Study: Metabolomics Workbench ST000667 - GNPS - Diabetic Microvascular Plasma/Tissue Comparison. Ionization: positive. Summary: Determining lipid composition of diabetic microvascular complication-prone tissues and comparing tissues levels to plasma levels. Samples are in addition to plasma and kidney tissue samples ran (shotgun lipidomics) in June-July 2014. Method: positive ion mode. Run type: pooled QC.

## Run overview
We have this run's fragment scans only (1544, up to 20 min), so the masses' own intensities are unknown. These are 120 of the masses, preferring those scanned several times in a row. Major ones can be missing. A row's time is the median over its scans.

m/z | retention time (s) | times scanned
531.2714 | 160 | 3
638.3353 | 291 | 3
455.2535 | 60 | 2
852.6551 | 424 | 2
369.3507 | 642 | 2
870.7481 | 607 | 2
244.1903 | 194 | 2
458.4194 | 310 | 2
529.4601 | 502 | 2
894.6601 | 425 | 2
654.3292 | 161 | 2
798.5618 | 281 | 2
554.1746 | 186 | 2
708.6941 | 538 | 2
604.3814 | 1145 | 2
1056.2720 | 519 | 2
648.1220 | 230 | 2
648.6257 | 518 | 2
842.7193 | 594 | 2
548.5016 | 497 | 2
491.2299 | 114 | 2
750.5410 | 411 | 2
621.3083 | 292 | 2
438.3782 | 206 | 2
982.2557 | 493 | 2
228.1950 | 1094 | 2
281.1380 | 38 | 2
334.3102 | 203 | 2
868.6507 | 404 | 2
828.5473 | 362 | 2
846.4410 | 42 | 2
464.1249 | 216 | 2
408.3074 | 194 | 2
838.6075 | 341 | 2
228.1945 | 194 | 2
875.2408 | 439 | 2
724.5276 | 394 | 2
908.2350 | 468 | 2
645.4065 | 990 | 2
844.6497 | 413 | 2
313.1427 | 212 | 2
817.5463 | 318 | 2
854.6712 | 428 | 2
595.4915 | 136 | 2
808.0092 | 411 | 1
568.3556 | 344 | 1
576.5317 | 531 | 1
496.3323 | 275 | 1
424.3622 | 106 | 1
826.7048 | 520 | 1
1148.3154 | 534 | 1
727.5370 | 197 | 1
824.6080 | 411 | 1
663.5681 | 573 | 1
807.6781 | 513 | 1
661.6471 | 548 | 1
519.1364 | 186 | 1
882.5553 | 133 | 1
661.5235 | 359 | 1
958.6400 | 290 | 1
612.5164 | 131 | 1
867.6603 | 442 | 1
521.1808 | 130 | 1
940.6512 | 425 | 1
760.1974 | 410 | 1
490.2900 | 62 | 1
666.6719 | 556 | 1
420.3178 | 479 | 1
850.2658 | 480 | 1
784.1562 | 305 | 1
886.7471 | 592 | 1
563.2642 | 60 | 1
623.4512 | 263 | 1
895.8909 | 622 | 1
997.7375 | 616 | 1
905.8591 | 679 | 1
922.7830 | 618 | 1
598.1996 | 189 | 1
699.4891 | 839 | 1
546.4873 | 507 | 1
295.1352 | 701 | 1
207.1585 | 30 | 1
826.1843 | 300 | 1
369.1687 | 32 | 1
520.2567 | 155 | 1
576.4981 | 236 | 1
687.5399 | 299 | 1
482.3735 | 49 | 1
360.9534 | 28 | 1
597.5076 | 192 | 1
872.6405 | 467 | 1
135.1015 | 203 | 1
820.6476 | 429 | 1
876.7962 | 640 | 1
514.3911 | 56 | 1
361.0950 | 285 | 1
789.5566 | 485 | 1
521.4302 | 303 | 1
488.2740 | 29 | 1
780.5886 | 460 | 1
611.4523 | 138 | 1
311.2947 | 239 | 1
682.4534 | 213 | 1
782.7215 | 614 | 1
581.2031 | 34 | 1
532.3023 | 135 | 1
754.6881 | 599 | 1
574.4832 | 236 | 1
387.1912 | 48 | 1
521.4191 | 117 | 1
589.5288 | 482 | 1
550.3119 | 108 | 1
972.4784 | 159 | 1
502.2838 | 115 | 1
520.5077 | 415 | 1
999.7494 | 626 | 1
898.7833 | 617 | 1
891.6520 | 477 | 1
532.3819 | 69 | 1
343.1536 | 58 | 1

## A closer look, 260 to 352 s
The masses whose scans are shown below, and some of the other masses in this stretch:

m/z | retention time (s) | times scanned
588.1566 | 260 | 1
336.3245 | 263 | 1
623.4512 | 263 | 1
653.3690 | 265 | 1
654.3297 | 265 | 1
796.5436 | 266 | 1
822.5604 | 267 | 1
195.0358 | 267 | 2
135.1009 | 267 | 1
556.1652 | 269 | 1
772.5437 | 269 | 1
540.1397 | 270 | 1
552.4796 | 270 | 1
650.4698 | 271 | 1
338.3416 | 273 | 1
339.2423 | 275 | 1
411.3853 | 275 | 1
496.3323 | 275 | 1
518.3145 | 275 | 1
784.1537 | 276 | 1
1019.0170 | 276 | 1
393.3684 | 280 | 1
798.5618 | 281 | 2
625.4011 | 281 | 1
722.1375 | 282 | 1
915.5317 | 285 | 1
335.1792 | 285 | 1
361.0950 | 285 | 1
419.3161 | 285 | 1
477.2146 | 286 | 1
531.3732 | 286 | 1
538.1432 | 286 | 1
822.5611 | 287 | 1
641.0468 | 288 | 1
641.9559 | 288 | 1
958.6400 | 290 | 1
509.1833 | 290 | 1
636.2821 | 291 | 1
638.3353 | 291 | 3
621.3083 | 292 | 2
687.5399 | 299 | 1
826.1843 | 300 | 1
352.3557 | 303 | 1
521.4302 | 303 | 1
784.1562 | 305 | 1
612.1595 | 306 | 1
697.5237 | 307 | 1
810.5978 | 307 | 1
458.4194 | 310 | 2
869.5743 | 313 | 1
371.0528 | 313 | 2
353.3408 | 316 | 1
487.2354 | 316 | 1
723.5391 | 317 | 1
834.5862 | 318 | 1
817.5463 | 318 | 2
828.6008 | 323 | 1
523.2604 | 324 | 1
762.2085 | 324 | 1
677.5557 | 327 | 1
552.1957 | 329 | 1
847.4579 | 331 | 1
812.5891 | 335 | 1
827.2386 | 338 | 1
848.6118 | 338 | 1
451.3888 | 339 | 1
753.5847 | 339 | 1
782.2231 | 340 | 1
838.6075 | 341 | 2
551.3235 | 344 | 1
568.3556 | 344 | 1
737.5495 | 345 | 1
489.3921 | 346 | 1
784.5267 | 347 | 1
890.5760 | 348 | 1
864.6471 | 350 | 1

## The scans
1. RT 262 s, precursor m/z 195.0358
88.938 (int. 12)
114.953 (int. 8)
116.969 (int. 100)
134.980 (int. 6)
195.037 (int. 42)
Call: Likely inorganic or metal-containing ion.

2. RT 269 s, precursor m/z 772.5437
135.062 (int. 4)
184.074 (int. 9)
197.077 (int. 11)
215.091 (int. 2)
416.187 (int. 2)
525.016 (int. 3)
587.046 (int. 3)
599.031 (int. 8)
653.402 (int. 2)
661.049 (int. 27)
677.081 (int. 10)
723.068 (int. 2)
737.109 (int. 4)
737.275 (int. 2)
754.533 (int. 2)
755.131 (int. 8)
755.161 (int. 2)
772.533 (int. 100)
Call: Tentative composition C42H79NO9P+.

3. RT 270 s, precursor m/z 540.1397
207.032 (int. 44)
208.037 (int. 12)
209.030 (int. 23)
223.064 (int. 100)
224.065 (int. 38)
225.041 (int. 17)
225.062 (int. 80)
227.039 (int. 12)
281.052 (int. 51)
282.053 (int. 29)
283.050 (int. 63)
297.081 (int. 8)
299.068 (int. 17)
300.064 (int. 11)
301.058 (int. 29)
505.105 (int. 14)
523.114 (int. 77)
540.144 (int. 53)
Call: Losses from the precursor: NH3 to 523.114, H2O + NH3 to 505.105. Formula: undetermined. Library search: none.

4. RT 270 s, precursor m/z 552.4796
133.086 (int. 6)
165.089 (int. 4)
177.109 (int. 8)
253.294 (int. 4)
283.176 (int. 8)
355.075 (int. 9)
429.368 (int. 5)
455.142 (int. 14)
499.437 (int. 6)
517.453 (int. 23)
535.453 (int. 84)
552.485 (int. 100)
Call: Composition C30H66NO7+; not identified further. This scan alone may not settle the call.

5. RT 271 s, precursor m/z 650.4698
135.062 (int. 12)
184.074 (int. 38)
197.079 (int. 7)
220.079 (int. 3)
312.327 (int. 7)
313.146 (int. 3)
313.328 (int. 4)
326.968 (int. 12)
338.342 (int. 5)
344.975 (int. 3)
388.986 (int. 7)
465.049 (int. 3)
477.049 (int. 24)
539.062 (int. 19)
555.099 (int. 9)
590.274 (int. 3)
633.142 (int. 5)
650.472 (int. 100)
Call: Fragments are those of a phosphatidylcholine. Mass fits PC 26:0, C34H68NO8P, as [M+H]+. Sum composition; the individual chains are not resolved.
Annotated peaks:
184.074 = C5H15NO4P+
312.327 = C20H42NO+
338.342 = C22H44NO+
650.472 = C34H69NO8P+ precursor

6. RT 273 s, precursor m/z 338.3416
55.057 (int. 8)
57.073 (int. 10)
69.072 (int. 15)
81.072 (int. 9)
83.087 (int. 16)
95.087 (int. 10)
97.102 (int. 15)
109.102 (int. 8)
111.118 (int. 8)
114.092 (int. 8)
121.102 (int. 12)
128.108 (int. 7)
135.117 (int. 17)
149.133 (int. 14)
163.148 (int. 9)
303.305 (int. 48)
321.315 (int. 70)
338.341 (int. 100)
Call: A weak lead: FA 22:1 amide, C22H43NO, [M+H]+.
Annotated peaks:
95.087 = C7H11+
97.102 = C7H13+
109.102 = C8H13+
111.118 = C8H15+
114.092 = C6H12NO+
121.102 = C9H13+
128.108 = C7H14NO+
135.117 = C10H15+
149.133 = C11H17+
163.148 = C12H19+
303.305 = C22H39+ (loss of H2O + NH3)
321.315 = C22H41O+ (loss of NH3)
338.341 = C22H44NO+ precursor

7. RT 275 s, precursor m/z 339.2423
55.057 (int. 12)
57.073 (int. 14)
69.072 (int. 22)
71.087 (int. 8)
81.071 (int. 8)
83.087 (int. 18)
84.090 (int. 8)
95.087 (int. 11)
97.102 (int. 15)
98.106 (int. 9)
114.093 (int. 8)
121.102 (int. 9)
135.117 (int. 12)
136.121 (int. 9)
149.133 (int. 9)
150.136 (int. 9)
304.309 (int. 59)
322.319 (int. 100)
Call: By mass alone: 149.133 C11H17+, 135.117 C10H15+, 121.102 C9H13+, 114.093 C6H12NO+, 97.102 C7H13+, 95.087 C7H11+, 81.071 C6H9+, 71.087 C5H11+. Formula: undetermined. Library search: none.

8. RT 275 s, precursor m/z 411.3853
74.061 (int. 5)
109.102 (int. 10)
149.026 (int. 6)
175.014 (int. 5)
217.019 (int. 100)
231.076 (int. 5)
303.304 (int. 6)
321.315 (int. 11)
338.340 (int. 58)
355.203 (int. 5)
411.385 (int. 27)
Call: By mass alone: 109.102 C8H13+, 74.061 C3H8NO+. Formula: undetermined. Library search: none.

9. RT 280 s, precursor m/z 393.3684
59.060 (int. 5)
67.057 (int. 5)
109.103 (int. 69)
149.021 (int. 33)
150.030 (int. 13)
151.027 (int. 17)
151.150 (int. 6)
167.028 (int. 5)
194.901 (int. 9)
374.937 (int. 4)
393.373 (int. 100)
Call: By mass alone: 151.150 C11H19+, 59.060 C2H7N2+. Formula: undetermined. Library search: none.

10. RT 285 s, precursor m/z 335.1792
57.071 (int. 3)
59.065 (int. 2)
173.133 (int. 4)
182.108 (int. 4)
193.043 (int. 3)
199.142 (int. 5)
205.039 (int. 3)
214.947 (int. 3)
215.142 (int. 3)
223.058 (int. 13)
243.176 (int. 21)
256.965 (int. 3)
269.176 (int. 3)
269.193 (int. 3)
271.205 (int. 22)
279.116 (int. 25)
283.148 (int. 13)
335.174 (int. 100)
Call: By mass alone: 173.133 C13H17+, 57.071 C4H9+. Formula: undetermined. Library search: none.

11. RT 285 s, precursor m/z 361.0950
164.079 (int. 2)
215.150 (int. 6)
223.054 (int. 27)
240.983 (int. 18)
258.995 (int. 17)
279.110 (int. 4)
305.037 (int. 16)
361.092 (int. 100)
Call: Tentative formulas, best first: C16H17N4O4S+ 0.33. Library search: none.

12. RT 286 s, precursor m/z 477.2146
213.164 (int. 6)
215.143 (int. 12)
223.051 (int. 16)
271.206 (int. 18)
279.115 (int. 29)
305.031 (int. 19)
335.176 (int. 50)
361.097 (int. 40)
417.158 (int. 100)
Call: Tentative formulas, best first: C31H29N2O3+ 0.14. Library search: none.

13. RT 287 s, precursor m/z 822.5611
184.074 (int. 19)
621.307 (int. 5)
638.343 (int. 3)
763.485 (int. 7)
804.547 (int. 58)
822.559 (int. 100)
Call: Tentative composition C46H81NO9P+. This scan alone may not settle the call.

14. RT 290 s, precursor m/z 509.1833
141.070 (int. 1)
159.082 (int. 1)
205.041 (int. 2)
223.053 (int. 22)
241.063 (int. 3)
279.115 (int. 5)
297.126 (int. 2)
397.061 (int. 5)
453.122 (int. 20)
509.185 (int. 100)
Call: Likely metal adduct ion.

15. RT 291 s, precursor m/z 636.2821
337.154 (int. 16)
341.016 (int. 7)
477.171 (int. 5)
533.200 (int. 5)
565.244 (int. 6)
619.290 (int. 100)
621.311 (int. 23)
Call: Tentative formulas, best first: C28H46NO15+ 0.23. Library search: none.

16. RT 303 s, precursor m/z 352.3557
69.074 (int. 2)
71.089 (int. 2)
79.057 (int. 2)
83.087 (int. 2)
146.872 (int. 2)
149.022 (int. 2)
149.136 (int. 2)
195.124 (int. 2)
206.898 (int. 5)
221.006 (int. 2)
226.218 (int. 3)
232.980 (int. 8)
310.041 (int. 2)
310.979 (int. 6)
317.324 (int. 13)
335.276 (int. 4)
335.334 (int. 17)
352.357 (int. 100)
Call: Tentative composition C23H46NO+.

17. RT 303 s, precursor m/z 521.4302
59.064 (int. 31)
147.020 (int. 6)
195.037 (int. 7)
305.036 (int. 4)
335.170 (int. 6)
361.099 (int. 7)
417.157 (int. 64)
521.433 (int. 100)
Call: Composition C31H57N2O4+; not identified further. Another ion of the same compound would help confirm this.

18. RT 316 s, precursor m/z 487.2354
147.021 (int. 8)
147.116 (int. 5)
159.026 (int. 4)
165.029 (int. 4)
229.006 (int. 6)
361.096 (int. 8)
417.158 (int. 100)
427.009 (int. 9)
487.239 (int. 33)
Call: Likely formula C24H40O6P2 ([M+H]+, ion C24H41O6P2+).
Ranked candidates for C24H40O6P2 [M+H]+:
CC(C)(C)COP1OCC2(CO1)COP(Oc1ccc(C(C)(C)C)cc1C(C)(C)C)OC2 (in silico) 20%
something else 80%
Annotated peaks:
147.021 = C5H8O3P+
361.096 = C15H23O6P2+
417.158 = C19H31O6P2+ (loss of C5H10)
487.239 = C24H41O6P2+ precursor

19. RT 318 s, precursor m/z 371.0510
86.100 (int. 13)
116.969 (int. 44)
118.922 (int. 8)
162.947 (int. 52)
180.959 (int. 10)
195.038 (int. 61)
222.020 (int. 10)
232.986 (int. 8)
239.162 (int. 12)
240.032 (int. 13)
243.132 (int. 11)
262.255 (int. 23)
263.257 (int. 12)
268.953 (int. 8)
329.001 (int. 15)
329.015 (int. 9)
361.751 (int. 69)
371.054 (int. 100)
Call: Likely metal adduct ion. This scan alone may not settle the call.

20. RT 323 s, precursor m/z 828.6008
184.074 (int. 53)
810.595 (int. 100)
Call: Tentative composition C46H85NO9P+. The selected precursor is its M+2 isotope peak.

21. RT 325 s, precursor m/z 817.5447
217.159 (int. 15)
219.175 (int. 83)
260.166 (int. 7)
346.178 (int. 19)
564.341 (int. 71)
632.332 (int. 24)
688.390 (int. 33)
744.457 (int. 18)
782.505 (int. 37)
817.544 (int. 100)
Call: Likely formula C48H69N3O7 ([M+NH4]+, ion C48H73N4O7+). Class: Benzene and substituted derivatives.
Ranked candidates for C48H69N3O7 [M+NH4]+:
CC(C)(C)c1cc(Cn2c(=O)n(Cc3cc(C(C)(C)C)c(O)c(C(C)(C)C)c3)c(=O)n(C(O)c3cc(C(C)(C)C)c(O)c(C(C)(C)C)c3)c2=O)cc(C(C)(C)C)c1O (in silico) 12%
CC(C)(C)c1cc(Cn2c(=O)n(Cc3cc(C(C)(C)C)c(O)c(C(C)(C)C)c3)c(=O)n(Cc3cc(C(C)(C)C)c(O)c(C(C)(C)CO)c3)c2=O)cc(C(C)(C)C)c1O (in silico) 4%
something else 84%
Annotated peaks:
217.159 = C15H21O+
219.175 = C15H23O+
260.166 = C16H22NO2+
564.341 = C33H46N3O5+
632.332 = C36H46N3O7+
744.457 = C44H62N3O7+ (loss of C4H11N)
817.544 = C48H73N4O7+ precursor

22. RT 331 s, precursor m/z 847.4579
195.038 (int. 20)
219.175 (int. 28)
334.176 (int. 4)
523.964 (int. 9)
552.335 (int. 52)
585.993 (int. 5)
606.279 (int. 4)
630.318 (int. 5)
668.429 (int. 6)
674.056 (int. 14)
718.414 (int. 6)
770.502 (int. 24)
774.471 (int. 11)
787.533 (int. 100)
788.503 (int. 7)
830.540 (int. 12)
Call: Tentative composition C46H74KNaO8P+. Another ion of the same compound would help confirm this.

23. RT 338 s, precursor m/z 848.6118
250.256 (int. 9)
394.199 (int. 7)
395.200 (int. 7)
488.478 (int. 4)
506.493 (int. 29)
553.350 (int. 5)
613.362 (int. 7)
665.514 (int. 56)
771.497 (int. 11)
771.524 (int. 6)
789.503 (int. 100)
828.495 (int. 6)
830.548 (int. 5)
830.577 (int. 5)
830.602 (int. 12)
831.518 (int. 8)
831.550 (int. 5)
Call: Tentative composition C45H86NO13+.

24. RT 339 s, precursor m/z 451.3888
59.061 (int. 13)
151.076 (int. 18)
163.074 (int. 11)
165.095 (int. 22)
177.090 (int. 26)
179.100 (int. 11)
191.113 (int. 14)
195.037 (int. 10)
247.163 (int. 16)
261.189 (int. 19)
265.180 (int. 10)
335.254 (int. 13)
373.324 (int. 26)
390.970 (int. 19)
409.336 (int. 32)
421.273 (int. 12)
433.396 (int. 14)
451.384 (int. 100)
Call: By mass alone: 59.061 C2H7N2+. Formula: undetermined. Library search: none.

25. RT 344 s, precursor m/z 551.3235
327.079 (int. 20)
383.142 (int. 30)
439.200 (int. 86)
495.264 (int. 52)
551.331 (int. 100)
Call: Composition C34H48O4P+; not identified further. Class: Organic phosphoric acids and derivatives.
Annotated peaks:
327.079 = C18H16O4P+
383.142 = C22H24O4P+
495.264 = C30H40O4P+ (loss of C4H8)
551.331 = C34H48O4P+ precursor

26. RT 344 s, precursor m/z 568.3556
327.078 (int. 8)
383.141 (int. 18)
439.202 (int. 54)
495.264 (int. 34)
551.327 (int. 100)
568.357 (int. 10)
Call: Likely formula C34H47O4P ([M+NH4]+, ion C34H51NO4P+).
Ranked candidates for C34H47O4P [M+NH4]+:
bis(2,4-ditert-butylphenyl) phenyl phosphate, CC(C)(C)c1ccc(OP(=O)(Oc2ccccc2)Oc2ccc(C(C)(C)C)cc2C(C)(C)C)c(C(C)(C)C)c1 22%
CC(C)(C)c1ccc(OP(=O)(Oc2ccc(C(C)(C)C)cc2)Oc2ccc(C(C)(C)C)cc2C(C)(C)C)cc1 (in silico) 12%
something else 66%
Annotated peaks:
327.078 = C18H16O4P+
383.141 = C22H24O4P+
439.202 = C26H32O4P+
495.264 = C30H40O4P+ (loss of C4H11N)
551.327 = C34H48O4P+ (loss of NH3)
568.357 = C34H51NO4P+ precursor

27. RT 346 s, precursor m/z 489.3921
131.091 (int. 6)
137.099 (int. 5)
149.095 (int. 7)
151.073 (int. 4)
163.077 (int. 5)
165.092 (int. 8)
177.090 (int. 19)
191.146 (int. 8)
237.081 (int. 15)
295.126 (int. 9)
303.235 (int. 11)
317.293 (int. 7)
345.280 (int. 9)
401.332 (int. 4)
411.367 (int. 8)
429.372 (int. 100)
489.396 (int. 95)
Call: Composition C31H53O4+; not identified further. This scan alone may not settle the call.
Annotated peaks:
149.095 = C10H13O+
163.077 = C10H11O2+
165.092 = C10H13O2+
177.090 = C11H13O2+
345.280 = C23H37O2+
411.367 = C29H47O+ (loss of C2H6O3)
429.372 = C29H49O2+ (loss of C2H4O2)
489.396 = C31H53O4+ precursor

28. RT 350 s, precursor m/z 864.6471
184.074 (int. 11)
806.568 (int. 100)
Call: Tentative composition C50H91NO8P+.
Annotated peaks:
184.074 = C5H15NO4P+
806.568 = C46H81NO8P+ (loss of C4H10)

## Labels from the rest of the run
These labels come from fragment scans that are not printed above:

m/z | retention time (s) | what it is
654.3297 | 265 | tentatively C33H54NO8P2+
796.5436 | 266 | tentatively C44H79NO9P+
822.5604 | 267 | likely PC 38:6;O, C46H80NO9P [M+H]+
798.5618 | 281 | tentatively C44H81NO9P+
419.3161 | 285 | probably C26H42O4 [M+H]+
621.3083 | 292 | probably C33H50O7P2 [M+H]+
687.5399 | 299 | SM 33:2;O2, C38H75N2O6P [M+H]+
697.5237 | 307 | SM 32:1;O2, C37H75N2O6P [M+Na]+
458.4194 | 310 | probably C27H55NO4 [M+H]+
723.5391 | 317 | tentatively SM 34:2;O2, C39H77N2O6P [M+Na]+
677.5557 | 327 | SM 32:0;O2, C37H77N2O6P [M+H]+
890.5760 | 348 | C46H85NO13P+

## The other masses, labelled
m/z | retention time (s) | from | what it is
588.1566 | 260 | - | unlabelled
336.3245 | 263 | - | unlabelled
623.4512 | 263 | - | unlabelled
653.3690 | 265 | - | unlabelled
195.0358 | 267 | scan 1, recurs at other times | probably an inorganic or metal-containing ion (perhaps background, or a peak's tail)
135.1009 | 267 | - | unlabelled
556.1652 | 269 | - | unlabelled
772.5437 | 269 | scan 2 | tentatively C42H79NO9P+
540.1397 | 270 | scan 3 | unlabelled
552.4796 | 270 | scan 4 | probably C30H66NO7+
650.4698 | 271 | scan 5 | PC 26:0, C34H68NO8P [M+H]+
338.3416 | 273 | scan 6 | tentatively FA 22:1 amide, C22H43NO [M+H]+, usually a lab contaminant
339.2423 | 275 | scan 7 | unlabelled
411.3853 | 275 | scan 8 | unlabelled
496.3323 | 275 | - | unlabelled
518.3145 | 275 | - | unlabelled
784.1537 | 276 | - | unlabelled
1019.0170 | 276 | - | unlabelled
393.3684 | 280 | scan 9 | unlabelled
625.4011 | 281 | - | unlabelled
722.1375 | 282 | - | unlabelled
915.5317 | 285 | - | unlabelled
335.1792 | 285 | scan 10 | unlabelled
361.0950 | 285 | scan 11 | unlabelled
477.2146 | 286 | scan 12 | unlabelled
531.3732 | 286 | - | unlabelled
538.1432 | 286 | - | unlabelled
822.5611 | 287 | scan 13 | tentatively C46H81NO9P+
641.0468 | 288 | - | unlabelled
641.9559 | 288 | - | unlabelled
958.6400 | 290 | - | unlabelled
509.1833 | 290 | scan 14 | probably a metal adduct ion
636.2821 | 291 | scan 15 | unlabelled
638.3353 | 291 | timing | probably [M+NH4]+ of the molecule that gives 621.3083 (C33H50O7P2)
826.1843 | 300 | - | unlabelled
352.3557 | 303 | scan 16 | tentatively C23H46NO+
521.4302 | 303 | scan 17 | probably C31H57N2O4+
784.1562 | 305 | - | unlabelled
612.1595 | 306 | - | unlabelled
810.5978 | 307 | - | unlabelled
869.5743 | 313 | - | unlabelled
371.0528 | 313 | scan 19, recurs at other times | probably a metal adduct ion (perhaps background, or a peak's tail)
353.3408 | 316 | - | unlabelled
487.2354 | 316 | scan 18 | probably C24H40O6P2 [M+H]+
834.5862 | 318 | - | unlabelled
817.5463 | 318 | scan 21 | probably C48H69N3O7 [M+NH4]+
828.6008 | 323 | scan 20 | perhaps an isotope peak of C46H85NO9P+
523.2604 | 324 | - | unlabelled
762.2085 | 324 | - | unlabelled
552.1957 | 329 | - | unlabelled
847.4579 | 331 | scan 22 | tentatively C46H74KNaO8P+
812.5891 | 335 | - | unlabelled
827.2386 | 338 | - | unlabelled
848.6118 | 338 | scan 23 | tentatively C45H86NO13+
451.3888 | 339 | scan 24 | unlabelled
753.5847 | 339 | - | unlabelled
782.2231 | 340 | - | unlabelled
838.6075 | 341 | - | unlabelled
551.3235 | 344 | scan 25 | C34H48O4P+
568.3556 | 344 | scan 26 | probably C34H47O4P [M+NH4]+
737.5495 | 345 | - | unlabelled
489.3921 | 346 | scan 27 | probably C31H53O4+
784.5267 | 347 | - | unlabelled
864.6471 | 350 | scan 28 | tentatively C50H91NO8P+

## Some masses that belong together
- At 292 s, 2 masses probably come from one molecule, C33H50O7P2: 621.3083 [M+H]+ and 638.3353 [M+NH4]+.